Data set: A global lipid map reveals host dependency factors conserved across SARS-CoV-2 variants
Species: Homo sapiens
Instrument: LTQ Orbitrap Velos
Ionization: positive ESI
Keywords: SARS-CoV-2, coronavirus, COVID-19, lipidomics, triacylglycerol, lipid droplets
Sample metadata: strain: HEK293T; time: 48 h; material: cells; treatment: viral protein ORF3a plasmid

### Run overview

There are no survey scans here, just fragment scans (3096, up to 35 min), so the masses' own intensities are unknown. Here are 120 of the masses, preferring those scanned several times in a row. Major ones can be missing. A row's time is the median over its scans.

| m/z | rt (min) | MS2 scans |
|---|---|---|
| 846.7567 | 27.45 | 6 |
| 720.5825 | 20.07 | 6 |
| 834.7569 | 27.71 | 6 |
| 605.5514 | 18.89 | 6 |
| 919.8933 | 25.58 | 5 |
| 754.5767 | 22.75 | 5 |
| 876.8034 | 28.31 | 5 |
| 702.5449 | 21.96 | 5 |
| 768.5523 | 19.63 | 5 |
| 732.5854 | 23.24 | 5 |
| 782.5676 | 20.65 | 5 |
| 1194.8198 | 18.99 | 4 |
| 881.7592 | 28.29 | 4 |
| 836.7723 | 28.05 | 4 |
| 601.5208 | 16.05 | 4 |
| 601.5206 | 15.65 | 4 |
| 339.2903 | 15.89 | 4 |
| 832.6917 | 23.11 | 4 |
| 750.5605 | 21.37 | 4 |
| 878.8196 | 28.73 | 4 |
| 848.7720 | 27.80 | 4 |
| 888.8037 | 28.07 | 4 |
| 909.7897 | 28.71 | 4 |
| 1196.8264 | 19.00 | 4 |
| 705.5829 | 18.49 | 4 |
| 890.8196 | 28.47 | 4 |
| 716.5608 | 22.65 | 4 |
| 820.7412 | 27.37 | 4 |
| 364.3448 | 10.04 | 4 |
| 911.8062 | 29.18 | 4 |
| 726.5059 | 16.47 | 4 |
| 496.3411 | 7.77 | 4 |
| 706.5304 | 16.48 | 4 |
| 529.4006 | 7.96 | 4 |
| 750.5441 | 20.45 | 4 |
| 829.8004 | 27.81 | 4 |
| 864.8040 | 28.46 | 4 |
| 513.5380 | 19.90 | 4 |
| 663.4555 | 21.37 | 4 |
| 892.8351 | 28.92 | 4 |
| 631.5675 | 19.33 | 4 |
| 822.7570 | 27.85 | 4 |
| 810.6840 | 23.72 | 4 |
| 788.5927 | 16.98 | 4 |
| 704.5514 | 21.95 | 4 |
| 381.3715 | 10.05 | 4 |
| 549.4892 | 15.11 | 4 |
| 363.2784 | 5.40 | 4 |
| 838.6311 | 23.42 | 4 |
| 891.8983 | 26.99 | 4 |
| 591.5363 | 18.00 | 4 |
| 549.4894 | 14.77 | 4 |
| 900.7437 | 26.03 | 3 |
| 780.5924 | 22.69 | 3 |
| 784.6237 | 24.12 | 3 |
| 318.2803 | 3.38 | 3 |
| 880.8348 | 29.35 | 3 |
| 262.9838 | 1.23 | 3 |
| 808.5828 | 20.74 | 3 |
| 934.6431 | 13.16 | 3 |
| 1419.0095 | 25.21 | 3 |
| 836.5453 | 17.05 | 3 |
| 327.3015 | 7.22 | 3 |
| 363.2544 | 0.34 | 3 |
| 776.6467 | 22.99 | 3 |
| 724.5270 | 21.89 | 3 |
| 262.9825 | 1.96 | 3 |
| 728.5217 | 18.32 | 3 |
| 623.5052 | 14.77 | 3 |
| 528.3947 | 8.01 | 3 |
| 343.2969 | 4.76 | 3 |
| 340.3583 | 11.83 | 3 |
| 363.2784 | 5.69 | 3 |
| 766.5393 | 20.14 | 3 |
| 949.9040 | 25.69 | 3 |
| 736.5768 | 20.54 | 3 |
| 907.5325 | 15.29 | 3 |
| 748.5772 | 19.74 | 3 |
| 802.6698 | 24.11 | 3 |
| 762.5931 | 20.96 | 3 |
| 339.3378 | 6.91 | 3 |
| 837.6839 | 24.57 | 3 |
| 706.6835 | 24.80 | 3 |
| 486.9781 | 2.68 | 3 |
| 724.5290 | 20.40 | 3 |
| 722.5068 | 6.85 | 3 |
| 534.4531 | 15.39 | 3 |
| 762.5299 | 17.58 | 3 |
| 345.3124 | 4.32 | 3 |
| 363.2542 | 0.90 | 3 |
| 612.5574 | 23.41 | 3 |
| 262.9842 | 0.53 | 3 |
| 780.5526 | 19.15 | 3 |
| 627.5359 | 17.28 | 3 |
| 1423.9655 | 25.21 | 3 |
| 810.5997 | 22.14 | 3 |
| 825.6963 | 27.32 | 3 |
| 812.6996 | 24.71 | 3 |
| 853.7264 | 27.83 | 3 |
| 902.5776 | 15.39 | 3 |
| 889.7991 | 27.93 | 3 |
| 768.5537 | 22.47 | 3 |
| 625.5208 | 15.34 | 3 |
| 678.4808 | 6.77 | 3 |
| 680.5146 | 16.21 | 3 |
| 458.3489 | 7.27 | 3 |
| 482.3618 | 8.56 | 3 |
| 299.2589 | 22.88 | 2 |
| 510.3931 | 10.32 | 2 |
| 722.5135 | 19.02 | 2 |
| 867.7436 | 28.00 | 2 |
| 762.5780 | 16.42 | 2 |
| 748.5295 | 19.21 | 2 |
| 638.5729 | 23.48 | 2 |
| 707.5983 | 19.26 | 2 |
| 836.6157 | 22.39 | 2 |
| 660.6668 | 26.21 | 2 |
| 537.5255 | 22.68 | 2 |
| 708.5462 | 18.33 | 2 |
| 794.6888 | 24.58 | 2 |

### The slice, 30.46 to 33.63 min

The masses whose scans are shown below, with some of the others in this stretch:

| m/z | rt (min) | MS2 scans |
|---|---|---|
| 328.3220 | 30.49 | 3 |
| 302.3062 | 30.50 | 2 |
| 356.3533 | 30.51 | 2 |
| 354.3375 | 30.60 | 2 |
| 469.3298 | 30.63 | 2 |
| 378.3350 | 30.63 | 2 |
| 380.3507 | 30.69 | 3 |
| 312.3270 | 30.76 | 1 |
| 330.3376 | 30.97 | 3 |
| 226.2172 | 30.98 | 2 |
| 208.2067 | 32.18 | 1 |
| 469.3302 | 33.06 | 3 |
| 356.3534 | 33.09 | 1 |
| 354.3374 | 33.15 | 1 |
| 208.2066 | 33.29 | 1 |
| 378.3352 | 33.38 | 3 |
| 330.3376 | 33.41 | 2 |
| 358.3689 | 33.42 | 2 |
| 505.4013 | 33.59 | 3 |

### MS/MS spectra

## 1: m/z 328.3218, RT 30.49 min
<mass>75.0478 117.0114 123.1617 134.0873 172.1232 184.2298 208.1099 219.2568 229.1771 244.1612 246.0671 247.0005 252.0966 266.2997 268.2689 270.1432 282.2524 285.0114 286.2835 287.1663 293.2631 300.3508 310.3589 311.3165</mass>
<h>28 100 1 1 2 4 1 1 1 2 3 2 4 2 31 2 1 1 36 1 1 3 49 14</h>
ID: Composition C20H42NO2+; not identified further. Much of the strong signal is not assigned to this ion.

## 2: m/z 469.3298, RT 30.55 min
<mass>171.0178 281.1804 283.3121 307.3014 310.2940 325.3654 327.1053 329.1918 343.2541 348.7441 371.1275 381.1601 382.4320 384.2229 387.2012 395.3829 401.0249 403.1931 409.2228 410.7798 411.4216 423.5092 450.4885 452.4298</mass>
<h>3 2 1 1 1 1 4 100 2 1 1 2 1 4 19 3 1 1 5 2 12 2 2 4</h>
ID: Tentative composition C28H46NaO4+. This scan alone may not settle the call. Much of the strong signal is not assigned to this ion.

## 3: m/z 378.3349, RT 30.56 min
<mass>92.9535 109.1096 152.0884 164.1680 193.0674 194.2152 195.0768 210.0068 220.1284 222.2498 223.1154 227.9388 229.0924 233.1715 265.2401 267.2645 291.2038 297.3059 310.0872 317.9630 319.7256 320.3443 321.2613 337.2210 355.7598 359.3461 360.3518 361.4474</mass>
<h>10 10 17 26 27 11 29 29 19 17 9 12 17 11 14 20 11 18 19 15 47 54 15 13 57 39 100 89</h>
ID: Tentative composition C22H45NNaO2+. Another ion of the same compound would help confirm this. Much of the strong signal is not assigned to this ion.

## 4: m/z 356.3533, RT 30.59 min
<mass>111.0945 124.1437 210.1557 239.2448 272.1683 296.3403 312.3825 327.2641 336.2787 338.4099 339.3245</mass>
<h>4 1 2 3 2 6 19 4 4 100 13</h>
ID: Composition C22H46NO2+; not identified further. Much of the strong signal is not assigned to this ion.

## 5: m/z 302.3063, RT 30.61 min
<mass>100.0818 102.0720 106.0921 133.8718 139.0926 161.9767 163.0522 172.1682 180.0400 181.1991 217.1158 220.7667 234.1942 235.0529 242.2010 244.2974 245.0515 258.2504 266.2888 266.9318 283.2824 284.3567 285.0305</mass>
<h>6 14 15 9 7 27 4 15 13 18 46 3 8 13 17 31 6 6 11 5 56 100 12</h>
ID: Tentative composition C18H40NO2+. Much of the strong signal is not assigned to this ion.

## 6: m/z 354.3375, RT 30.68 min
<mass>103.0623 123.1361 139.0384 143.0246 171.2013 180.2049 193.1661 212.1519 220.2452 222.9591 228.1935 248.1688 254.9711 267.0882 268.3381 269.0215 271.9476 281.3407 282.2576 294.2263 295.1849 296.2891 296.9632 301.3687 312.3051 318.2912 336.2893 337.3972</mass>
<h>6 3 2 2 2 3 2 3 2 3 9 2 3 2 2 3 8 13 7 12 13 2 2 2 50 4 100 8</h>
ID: Tentative composition C22H44NO2+. Much of the strong signal is not assigned to this ion.

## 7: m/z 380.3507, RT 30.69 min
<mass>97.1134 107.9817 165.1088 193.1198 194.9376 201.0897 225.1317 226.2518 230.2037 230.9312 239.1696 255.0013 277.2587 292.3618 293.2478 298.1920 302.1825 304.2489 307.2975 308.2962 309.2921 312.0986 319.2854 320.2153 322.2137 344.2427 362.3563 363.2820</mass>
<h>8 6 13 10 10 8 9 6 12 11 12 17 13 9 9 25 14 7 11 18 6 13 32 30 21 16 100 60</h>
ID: Tentative composition C22H47NNaO2+. Another ion of the same compound would help confirm this. Much of the strong signal is not assigned to this ion.

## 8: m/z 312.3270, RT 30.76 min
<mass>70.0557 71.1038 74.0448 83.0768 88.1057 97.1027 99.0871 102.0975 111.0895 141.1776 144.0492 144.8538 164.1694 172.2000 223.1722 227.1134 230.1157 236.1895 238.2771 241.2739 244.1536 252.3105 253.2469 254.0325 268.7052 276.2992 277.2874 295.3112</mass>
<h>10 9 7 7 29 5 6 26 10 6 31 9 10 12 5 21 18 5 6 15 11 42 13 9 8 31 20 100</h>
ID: Tentative composition C20H42NO+. This scan alone may not settle the call. Much of the strong signal is not assigned to this ion.

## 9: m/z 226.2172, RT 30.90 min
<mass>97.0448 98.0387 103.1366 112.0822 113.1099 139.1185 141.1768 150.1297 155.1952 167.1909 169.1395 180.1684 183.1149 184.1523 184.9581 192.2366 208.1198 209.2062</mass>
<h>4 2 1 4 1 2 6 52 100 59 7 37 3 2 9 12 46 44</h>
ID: Tentative composition C14H28NO+. This scan alone may not settle the call. Much of the strong signal is not assigned to this ion.

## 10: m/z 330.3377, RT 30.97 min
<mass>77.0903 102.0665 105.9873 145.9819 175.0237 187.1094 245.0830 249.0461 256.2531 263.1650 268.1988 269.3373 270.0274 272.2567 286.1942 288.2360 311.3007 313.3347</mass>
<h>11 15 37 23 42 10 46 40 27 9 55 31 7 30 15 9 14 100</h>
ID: Composition C20H44NO2+; not identified further. Much of the strong signal is not assigned to this ion.

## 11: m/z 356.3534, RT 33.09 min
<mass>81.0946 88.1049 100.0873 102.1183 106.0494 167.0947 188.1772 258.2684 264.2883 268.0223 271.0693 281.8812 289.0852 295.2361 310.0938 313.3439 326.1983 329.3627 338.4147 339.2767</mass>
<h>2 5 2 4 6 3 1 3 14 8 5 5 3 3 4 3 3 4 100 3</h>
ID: Tentative composition C22H46NO2+. Much of the strong signal is not assigned to this ion.

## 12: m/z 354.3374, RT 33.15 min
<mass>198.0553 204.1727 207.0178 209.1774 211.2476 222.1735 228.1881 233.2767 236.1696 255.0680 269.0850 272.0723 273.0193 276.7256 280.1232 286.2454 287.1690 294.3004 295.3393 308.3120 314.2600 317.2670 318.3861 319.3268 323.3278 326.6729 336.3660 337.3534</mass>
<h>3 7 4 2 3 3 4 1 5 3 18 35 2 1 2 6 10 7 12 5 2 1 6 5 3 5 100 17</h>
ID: Tentative composition C22H44NO2+. Much of the strong signal is not assigned to this ion.

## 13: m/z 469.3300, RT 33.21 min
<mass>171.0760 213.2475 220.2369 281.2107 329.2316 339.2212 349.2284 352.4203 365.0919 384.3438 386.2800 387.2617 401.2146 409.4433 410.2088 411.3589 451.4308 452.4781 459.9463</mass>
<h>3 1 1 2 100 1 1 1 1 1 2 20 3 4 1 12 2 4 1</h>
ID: Tentative composition C28H46NaO4+. This scan alone may not settle the call. Much of the strong signal is not assigned to this ion.

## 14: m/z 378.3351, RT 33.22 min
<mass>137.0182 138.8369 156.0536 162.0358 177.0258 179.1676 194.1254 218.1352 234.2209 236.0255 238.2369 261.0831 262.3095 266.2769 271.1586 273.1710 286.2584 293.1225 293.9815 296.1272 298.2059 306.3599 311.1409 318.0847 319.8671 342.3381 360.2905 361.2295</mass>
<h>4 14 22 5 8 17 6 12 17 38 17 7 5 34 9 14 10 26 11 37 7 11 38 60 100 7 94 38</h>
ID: Tentative composition C22H45NNaO2+. Another ion of the same compound would help confirm this. Much of the strong signal is not assigned to this ion.

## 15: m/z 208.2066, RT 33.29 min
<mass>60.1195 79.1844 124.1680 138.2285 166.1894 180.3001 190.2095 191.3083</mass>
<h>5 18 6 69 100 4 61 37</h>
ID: Tentative composition C14H26N+. Much of the strong signal is not assigned to this ion.

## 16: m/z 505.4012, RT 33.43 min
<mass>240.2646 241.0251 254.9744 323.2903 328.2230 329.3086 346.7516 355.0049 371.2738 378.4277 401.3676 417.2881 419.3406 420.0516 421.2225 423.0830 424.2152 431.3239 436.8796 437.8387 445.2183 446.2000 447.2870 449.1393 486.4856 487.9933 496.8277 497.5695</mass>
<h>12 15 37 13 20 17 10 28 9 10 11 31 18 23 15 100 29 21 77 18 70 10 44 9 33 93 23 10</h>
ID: Tentative composition C30H53N2O4+. This scan alone may not settle the call. Much of the strong signal is not assigned to this ion.

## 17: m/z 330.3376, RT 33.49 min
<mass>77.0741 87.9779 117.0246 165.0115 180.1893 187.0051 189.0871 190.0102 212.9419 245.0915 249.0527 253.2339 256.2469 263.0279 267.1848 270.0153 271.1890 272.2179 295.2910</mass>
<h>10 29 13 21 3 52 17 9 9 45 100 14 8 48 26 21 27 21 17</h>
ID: Tentative composition C20H44NO2+. Much of the strong signal is not assigned to this ion.

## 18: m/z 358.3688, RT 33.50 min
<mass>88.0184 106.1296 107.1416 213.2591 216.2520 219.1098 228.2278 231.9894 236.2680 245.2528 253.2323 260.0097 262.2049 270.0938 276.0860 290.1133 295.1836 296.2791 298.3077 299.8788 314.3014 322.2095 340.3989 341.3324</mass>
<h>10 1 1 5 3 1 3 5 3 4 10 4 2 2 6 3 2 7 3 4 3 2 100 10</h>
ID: Tentative composition C22H48NO2+. Much of the strong signal is not assigned to this ion.

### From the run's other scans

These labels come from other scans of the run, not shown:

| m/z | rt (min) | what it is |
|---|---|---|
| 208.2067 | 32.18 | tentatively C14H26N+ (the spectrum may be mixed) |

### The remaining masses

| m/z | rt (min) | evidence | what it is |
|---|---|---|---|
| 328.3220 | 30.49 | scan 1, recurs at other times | probably C20H42NO2+ (the spectrum may be mixed) (perhaps background, or a peak's tail) |
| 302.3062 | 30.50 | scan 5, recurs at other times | tentatively C18H40NO2+ (the spectrum may be mixed) (perhaps background, or a peak's tail) |
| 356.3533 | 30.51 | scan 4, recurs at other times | probably C22H46NO2+ (the spectrum may be mixed) (perhaps background, or a peak's tail) |
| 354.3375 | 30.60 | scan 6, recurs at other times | tentatively C22H44NO2+ (the spectrum may be mixed) (perhaps background, or a peak's tail) |
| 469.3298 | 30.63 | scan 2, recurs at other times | tentatively C28H46NaO4+ (the spectrum may be mixed) (perhaps background, or a peak's tail) |
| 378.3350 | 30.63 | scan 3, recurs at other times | tentatively C22H45NNaO2+ (the spectrum may be mixed) (perhaps background, or a peak's tail) |
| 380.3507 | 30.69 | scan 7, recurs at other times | tentatively C22H47NNaO2+ (the spectrum may be mixed) (perhaps background, or a peak's tail) |
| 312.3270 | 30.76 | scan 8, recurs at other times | tentatively C20H42NO+ (the spectrum may be mixed) (perhaps background, or a peak's tail) |
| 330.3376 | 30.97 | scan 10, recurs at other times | probably C20H44NO2+ (the spectrum may be mixed) (perhaps background, or a peak's tail) |
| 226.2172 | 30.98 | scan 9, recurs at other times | tentatively C14H28NO+ (the spectrum may be mixed) (perhaps background, or a peak's tail) |
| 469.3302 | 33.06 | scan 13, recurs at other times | tentatively C28H46NaO4+ (the spectrum may be mixed) (perhaps background, or a peak's tail) |
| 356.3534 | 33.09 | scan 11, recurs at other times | tentatively C22H46NO2+ (the spectrum may be mixed) (perhaps background, or a peak's tail) |
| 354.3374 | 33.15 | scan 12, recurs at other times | tentatively C22H44NO2+ (the spectrum may be mixed) (perhaps background, or a peak's tail) |
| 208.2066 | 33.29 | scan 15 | tentatively C14H26N+ (the spectrum may be mixed) |
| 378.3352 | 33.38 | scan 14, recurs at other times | tentatively C22H45NNaO2+ (the spectrum may be mixed) (perhaps background, or a peak's tail) |
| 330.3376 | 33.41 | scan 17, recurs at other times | tentatively C20H44NO2+ (the spectrum may be mixed) (perhaps background, or a peak's tail) |
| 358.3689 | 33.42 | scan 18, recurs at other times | tentatively C22H48NO2+ (the spectrum may be mixed) (perhaps background, or a peak's tail) |
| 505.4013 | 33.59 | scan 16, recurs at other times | tentatively C30H53N2O4+ (the spectrum may be mixed) (perhaps background, or a peak's tail) |